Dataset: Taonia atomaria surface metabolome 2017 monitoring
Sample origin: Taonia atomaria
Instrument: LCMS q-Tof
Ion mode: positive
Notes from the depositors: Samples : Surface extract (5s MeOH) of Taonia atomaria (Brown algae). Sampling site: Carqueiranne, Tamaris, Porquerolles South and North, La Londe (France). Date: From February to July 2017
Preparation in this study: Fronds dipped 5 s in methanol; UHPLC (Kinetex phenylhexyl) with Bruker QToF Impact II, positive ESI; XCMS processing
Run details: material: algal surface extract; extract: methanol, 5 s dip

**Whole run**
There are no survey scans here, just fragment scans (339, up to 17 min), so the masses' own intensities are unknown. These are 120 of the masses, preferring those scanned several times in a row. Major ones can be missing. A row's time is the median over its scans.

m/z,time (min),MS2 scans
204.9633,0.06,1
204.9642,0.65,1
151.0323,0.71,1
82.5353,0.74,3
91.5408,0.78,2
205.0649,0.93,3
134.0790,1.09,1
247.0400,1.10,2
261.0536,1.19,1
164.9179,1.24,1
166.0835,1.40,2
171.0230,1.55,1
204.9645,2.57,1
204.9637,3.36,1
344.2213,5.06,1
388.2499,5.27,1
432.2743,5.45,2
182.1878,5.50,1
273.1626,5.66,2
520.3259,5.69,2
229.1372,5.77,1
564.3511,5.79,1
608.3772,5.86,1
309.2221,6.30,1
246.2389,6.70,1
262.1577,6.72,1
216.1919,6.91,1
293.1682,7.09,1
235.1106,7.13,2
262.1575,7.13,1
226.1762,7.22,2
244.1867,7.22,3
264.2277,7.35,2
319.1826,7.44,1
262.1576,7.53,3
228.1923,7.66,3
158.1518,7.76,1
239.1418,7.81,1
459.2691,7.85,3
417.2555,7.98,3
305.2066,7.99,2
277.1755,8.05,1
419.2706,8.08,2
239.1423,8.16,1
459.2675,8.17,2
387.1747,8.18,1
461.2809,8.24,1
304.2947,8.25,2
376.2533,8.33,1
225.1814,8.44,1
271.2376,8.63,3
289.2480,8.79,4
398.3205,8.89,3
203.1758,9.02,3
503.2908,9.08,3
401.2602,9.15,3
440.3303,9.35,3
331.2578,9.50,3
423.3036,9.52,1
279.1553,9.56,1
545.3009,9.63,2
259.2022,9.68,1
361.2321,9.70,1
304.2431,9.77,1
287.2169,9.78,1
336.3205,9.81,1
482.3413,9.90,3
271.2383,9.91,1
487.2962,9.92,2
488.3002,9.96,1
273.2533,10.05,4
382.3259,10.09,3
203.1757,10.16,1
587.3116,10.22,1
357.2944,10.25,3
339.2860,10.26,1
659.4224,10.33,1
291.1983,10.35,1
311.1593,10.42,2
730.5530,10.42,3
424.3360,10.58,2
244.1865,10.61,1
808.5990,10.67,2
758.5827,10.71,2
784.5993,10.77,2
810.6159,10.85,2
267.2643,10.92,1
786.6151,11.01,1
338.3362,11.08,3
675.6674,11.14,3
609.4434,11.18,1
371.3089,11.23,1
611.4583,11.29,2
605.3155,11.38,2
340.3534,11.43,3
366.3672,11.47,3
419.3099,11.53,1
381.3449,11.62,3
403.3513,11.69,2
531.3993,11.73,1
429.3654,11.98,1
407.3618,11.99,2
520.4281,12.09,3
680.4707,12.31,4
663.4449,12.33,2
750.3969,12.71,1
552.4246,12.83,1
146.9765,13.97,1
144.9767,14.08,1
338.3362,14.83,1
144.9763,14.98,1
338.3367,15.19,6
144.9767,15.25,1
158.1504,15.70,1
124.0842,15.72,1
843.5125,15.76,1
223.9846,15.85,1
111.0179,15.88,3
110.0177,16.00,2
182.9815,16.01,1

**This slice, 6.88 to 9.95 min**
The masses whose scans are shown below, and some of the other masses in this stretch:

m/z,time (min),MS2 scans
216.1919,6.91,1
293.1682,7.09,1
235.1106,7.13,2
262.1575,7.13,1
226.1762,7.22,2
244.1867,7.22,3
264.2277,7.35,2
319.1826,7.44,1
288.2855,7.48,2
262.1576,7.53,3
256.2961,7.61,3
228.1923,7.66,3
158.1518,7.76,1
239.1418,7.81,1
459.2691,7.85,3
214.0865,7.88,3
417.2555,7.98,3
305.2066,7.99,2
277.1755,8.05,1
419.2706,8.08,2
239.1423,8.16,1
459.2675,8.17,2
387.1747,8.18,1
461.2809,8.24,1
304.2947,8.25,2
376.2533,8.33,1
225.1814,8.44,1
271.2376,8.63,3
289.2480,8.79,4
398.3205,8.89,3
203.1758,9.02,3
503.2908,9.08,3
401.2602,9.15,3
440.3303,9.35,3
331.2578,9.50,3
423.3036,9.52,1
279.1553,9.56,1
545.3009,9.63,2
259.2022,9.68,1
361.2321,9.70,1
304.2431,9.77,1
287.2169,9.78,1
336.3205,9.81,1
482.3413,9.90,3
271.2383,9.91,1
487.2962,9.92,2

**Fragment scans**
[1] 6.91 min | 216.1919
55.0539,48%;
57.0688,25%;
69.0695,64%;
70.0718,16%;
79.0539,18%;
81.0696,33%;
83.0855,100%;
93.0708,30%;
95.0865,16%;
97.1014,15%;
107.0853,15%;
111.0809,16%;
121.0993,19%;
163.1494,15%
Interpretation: Not annotated.

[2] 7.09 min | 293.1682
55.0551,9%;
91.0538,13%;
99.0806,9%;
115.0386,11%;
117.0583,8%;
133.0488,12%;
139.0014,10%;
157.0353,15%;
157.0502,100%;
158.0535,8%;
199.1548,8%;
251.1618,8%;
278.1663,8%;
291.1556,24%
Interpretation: Fragments with one fitting formula: 99.0806 C6H11O+, 91.0538 C7H7+, 55.0551 C4H7+.

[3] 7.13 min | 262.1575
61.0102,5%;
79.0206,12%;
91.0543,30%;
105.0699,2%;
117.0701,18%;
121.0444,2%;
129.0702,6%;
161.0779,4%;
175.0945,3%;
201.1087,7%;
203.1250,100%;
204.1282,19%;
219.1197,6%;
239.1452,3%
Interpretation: Fragments with one fitting formula: 129.0702 C10H9+, 117.0701 C9H9+, 91.0543 C7H7+.

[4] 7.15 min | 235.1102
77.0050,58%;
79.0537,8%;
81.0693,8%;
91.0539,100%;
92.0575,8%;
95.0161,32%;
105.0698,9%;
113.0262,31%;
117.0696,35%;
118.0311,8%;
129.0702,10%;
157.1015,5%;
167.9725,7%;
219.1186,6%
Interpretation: Fragments with one fitting formula: 157.1015 C12H13+, 129.0702 C10H9+, 117.0696 C9H9+, 105.0698 C8H9+, 91.0539 C7H7+, 81.0693 C6H9+, 79.0537 C6H7+. Candidate ion formulas, none certain: C9H19N2O3S+, score 0.20.

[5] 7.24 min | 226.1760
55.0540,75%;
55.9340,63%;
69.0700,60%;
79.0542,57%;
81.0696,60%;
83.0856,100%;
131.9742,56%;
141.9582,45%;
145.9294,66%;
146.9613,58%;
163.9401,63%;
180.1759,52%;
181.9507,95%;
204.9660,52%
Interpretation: No confident match or formula.

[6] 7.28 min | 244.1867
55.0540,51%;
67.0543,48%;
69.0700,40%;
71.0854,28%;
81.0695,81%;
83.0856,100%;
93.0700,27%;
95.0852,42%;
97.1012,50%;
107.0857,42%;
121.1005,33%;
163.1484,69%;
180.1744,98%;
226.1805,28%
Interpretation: Unknown.

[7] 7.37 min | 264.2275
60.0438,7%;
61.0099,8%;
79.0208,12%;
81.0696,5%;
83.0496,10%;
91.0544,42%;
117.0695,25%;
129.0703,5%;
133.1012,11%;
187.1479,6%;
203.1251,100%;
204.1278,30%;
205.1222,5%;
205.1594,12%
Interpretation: Fragments with one fitting formula: 60.0438 C2H6NO+.

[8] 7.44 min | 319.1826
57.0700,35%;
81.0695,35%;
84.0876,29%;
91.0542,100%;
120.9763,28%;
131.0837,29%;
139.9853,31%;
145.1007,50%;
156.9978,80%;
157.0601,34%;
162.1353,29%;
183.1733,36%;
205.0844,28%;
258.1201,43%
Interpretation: Fragments with one fitting formula: 145.1007 C11H13+, 91.0542 C7H7+, 81.0695 C6H9+, 57.0700 C4H9+.

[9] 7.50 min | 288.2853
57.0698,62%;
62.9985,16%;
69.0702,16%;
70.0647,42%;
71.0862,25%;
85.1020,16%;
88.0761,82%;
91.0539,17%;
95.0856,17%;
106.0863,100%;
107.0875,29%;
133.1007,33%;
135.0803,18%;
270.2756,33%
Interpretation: Neutral losses: H2O to 270.2756. Fragments with one fitting formula: 88.0761 C4H10NO+, 85.1020 C6H13+, 71.0862 C5H11+, 70.0647 C4H8N+, 69.0702 C5H9+, 57.0698 C4H9+.

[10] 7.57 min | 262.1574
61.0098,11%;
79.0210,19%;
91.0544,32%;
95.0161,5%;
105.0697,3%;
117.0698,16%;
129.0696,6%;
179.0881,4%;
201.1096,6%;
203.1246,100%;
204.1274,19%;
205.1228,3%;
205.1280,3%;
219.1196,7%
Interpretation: Fragments with one fitting formula: 129.0696 C10H9+, 117.0698 C9H9+, 91.0544 C7H7+.

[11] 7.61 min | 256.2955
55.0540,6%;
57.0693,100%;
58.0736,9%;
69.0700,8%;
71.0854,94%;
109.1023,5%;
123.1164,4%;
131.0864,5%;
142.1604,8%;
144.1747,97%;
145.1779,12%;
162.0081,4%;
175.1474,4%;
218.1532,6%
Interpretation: Best ion formula, uncertain: C17H38N+. Confidence 0.80.
Fragment ions: 55.0540 C4H7+; 57.0693 C4H9+ loss of C13H29N; 69.0700 C5H9+; 71.0854 C5H11+ loss of C12H27N; 144.1747 C9H22N+ loss of C8H16

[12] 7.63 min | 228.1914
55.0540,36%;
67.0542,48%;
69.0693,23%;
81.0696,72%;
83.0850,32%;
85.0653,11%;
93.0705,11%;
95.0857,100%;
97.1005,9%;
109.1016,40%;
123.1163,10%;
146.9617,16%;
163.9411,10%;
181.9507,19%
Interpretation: Not annotated.

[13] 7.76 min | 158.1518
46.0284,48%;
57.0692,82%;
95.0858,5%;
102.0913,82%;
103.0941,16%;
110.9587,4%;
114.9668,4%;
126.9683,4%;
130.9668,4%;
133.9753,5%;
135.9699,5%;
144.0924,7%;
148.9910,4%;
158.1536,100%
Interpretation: Likely formula C9H19NO ([M+H]+, ion C9H20NO+). This scan alone may not settle the call. Confidence 0.81.
Fragment ions: 46.0284 CH4NO+ loss of C8H16; 57.0692 C4H9+ loss of C5H11NO; 95.0858 C7H11+; 102.0913 C5H12NO+ loss of C4H8; 158.1536 precursor

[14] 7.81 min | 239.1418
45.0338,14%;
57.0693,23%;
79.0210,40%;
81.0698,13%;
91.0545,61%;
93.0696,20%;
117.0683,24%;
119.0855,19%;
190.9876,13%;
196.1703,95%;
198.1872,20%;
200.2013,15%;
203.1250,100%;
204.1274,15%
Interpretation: Fragments with one fitting formula: 119.0855 C9H11+, 93.0696 C7H9+, 91.0545 C7H7+, 81.0698 C6H9+, 57.0693 C4H9+, 45.0338 C2H5O+.

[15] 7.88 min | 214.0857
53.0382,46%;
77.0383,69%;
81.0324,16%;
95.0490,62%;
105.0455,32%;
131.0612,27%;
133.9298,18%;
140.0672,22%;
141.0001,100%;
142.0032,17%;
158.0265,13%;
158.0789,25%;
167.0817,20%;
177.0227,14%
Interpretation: Fragments with one fitting formula: 77.0383 C6H5+, 53.0382 C4H5+.

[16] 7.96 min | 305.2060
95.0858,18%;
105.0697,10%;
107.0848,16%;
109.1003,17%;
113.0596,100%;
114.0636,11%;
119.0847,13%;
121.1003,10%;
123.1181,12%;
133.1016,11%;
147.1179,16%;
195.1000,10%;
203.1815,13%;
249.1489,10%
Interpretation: Fragments with one fitting formula: 133.1016 C10H13+, 121.1003 C9H13+, 109.1003 C8H13+, 107.0848 C8H11+, 105.0697 C8H9+, 95.0858 C7H11+. Candidate ion formulas, none certain: C14H29N2O5+, score 0.11.

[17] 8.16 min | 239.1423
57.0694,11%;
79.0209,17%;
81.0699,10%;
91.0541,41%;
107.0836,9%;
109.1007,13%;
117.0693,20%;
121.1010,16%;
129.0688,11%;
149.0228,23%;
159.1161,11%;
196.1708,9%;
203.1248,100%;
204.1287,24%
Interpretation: Best ion formula, uncertain: C17H19O+. This spectrum alone may not be enough to confirm it.

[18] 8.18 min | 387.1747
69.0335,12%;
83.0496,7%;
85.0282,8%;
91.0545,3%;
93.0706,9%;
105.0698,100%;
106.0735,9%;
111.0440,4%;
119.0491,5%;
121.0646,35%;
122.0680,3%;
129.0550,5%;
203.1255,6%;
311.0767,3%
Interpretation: Likely formula C22H26O6 ([M+H]+, ion C22H27O6+). Confidence 0.89.
Fragment ions: 69.0335 C4H5O+; 83.0496 C5H7O+; 85.0282 C4H5O2+; 93.0706 C7H9+; 105.0698 C8H9+; 119.0491 C8H7O+; 121.0646 C8H9O+; 129.0550 C6H9O3+
Structure candidates for C22H26O6 [M+H]+, most likely first: 0.51 Cc1ccc(C2OC3COC(c4ccc(C)cc4)OC3C(C(O)CO)O2)cc1; 0.05 Cc1ccc(C2OCC(C3OC(c4ccc(C)cc4)OC3C(O)CO)O2)cc1; 0.04 Cc1ccc(C2OCC(C(O)C(O)C3COC(c4ccc(C)cc4)O3)O2)cc1; 0.40 other

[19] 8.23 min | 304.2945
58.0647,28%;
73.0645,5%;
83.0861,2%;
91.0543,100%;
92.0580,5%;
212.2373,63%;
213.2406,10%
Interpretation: Fragments with one fitting formula: 91.0543 C7H7+, 58.0647 C3H8N+. Candidate ion formulas, none certain: C16H38N3O2+, score 0.10.

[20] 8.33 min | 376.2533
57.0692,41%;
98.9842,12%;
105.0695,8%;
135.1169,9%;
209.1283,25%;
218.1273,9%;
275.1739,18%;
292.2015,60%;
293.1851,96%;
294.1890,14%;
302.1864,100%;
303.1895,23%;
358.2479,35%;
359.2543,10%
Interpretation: Fragments with one fitting formula: 135.1169 C10H15+, 105.0695 C8H9+, 57.0692 C4H9+.

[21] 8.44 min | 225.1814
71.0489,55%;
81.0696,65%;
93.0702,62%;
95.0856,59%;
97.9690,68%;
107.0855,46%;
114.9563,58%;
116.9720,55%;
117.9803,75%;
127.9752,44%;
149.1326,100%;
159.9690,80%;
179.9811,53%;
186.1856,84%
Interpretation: Best ion formula, uncertain: C12H26NaO2+. Some main peaks are unassigned, so the spectrum may be mixed.

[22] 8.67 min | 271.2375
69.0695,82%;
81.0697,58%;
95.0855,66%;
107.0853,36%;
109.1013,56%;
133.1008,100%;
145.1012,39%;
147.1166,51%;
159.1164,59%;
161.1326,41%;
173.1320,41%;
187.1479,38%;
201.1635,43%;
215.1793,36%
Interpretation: Best ion formula, uncertain: C20H31+. Confidence 0.80.
Fragment ions: 69.0695 C5H9+; 81.0697 C6H9+ loss of C14H22; 95.0855 C7H11+ loss of C13H20; 107.0853 C8H11+ loss of C12H20; 109.1013 C8H13+ loss of C12H18; 133.1008 C10H13+ loss of C10H18; 145.1012 C11H13+ loss of C9H18; 147.1166 C11H15+ loss of C9H16; 159.1164 C12H15+ loss of C8H16; 161.1326 C12H17+ loss of C8H14; 173.1320 C13H17+ loss of C7H14; 187.1479 C14H19+ loss of C6H12; 201.1635 C15H21+ loss of C5H10; 215.1793 C16H23+ loss of C4H8

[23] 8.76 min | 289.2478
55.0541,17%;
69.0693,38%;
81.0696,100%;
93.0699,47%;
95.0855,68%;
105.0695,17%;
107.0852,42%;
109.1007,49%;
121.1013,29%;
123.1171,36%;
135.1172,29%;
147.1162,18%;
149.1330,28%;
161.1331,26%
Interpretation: Best ion formula, uncertain: C20H33O+. Confidence 0.80.
Fragment ions: 55.0541 C4H7+; 69.0693 C5H9+; 81.0696 C6H9+; 93.0699 C7H9+ loss of C13H24O; 95.0855 C7H11+ loss of C13H22O; 105.0695 C8H9+ loss of C12H24O; 107.0852 C8H11+ loss of C12H22O; 109.1007 C8H13+ loss of C12H20O; 121.1013 C9H13+ loss of C11H20O; 123.1171 C9H15+ loss of C11H18O; 135.1172 C10H15+ loss of C10H18O; 147.1162 C11H15+ loss of C9H18O; 149.1330 C11H17+ loss of C9H16O; 161.1331 C12H17+ loss of C8H16O

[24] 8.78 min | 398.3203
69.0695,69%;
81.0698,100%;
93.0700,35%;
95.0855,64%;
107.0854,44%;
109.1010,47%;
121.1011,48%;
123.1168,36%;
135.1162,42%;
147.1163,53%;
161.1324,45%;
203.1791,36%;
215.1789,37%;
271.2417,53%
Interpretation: Fragments with one fitting formula: 161.1324 C12H17+, 147.1163 C11H15+, 135.1162 C10H15+, 123.1168 C9H15+, 121.1011 C9H13+, 109.1010 C8H13+, 107.0854 C8H11+, 95.0855 C7H11+, 93.0700 C7H9+, 81.0698 C6H9+, 69.0695 C5H9+.

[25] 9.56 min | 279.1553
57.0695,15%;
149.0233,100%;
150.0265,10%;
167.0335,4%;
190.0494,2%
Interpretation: [M+H]+ of C16H22O4; a weak lead is Dibutyl phthalate, CCCCOC(=O)c1ccccc1C(=O)OCCCC or something close to it. Confidence 0.67. Class: Benzene and substituted derivatives.
Fragment ions: 57.0695 C4H9+; 149.0233 C8H5O3+ loss of C8H18O; 167.0335 C8H7O4+ loss of C8H16

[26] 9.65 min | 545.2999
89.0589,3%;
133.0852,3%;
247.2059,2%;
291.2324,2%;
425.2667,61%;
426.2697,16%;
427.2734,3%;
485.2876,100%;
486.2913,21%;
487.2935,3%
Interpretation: Best ion formula, uncertain: C29H46NaO8+. Confidence 0.53.
Fragment ions: 485.2876 C27H42NaO6+ loss of C2H4O2
Structure candidates for C29H46O8 [M+Na]+, most likely first: 0.14 COC(=O)CCC(C)C1CCC2C3C(O)C(O)C4CC(OC(C)=O)CCC4(C)C3CC(OC(C)=O)C12C; 0.06 COCOC1CCC2(C)C(C1)CC(OC(C)=O)C1C2CC(OC(C)=O)C2(C)C1CCC2C1(C)OCCO1; 0.05 COC(=O)CCC(C)C1CCC2C3C(OC(C)=O)CC4CC(O)CC(O)C4(C)C3CC(OC(C)=O)C12C; 0.04 COC(=O)CCC(C)C1(O)CCC2C3C(OC(C)=O)CC4(O)CC(OC(C)=O)CCC4(C)C3CCC21C; 0.71 other

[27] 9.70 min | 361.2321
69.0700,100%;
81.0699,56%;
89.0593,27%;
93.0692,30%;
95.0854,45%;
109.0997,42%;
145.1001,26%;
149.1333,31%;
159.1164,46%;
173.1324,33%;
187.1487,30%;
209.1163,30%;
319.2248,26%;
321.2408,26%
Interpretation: Best ion formula, uncertain: C20H34NaO4+. Confidence 0.89.
Fragment ions: 69.0700 C5H9+; 81.0699 C6H9+; 93.0692 C7H9+; 95.0854 C7H11+; 145.1001 C11H13+; 149.1333 C11H17+; 159.1164 C12H15+; 173.1324 C13H17+; 187.1487 C14H19+; 209.1163 C12H17O3+ loss of C8H17NaO; 319.2248 C18H32NaO3+ loss of C2H2O

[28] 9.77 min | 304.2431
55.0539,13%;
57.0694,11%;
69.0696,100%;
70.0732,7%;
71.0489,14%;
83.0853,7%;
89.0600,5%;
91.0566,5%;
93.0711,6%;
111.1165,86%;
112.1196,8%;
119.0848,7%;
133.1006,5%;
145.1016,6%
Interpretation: Fragments with one fitting formula: 111.1165 C8H15+, 89.0600 C4H9O2+, 83.0853 C6H11+, 69.0696 C5H9+, 57.0694 C4H9+, 55.0539 C4H7+.

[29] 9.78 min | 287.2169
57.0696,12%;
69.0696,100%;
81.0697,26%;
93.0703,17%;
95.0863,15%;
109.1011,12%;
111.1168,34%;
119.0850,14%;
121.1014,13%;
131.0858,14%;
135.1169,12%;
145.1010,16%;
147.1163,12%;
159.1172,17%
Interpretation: Fragments with one fitting formula: 111.1168 C8H15+, 109.1011 C8H13+, 95.0863 C7H11+, 81.0697 C6H9+, 69.0696 C5H9+, 57.0696 C4H9+.

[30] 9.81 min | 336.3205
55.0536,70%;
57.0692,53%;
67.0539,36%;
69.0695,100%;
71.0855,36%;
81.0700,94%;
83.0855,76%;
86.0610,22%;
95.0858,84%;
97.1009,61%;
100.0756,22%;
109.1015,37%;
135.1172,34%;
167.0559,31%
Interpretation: Fragments with one fitting formula: 135.1172 C10H15+, 109.1015 C8H13+, 97.1009 C7H13+, 95.0858 C7H11+, 83.0855 C6H11+, 81.0700 C6H9+, 71.0855 C5H11+, 69.0695 C5H9+, 67.0539 C5H7+, 57.0692 C4H9+, 55.0536 C4H7+.

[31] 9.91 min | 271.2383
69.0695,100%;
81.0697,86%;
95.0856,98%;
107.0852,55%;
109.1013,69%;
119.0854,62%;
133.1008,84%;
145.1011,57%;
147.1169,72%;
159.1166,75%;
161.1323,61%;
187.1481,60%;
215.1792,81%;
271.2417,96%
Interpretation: Best ion formula, uncertain: C20H31+. Confidence 0.80.
Fragment ions: 69.0695 C5H9+; 81.0697 C6H9+ loss of C14H22; 95.0856 C7H11+ loss of C13H20; 107.0852 C8H11+ loss of C12H20; 109.1013 C8H13+ loss of C12H18; 119.0854 C9H11+ loss of C11H20; 133.1008 C10H13+ loss of C10H18; 145.1011 C11H13+ loss of C9H18; 147.1169 C11H15+ loss of C9H16; 159.1166 C12H15+ loss of C8H16; 161.1323 C12H17+ loss of C8H14; 187.1481 C14H19+ loss of C6H12; 215.1792 C16H23+ loss of C4H8; 271.2417 precursor

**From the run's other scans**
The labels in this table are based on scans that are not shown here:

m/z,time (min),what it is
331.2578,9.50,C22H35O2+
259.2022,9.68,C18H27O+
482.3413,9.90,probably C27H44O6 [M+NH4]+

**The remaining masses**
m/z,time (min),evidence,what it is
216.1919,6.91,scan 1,no label
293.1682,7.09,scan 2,no label
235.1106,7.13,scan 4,no label
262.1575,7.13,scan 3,no label
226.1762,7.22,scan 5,no label
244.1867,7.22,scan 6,no label
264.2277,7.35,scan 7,no label
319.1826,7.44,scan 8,no label
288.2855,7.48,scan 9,no label
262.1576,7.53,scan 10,no label
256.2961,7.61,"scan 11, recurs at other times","tentatively C17H38N+ (perhaps background, or a peak's tail)"
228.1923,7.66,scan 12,no label
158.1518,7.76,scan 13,probably C9H19NO [M+H]+
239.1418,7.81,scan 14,no label
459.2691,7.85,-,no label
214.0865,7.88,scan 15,no label
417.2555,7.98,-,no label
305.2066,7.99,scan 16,no label
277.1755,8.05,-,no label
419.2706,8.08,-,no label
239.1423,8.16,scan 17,tentatively C17H19O+
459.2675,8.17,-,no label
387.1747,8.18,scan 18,probably C22H26O6 [M+H]+
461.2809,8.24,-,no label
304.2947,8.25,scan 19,no label
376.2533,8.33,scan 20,no label
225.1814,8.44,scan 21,tentatively C12H26NaO2+ (the spectrum may be mixed)
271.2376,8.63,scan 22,tentatively C20H31+
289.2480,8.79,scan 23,tentatively C20H33O+
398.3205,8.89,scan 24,no label
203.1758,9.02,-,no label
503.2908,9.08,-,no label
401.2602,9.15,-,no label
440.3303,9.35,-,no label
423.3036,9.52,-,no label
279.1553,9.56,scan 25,"tentatively Dibutyl phthalate or an isomer, C16H22O4 [M+H]+, usually a lab contaminant"
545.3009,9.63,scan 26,tentatively C29H46NaO8+
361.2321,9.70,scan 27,tentatively C20H34NaO4+
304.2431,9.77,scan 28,no label
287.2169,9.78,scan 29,no label
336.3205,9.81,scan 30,no label
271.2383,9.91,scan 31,tentatively C20H31+
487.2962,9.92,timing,probably [M+Na]+ of the molecule that gives 482.3413 (C27H44O6)

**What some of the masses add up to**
- At 9.90 min, 2 masses probably come from one molecule, C27H44O6: 482.3413 [M+NH4]+ and 487.2962 [M+Na]+.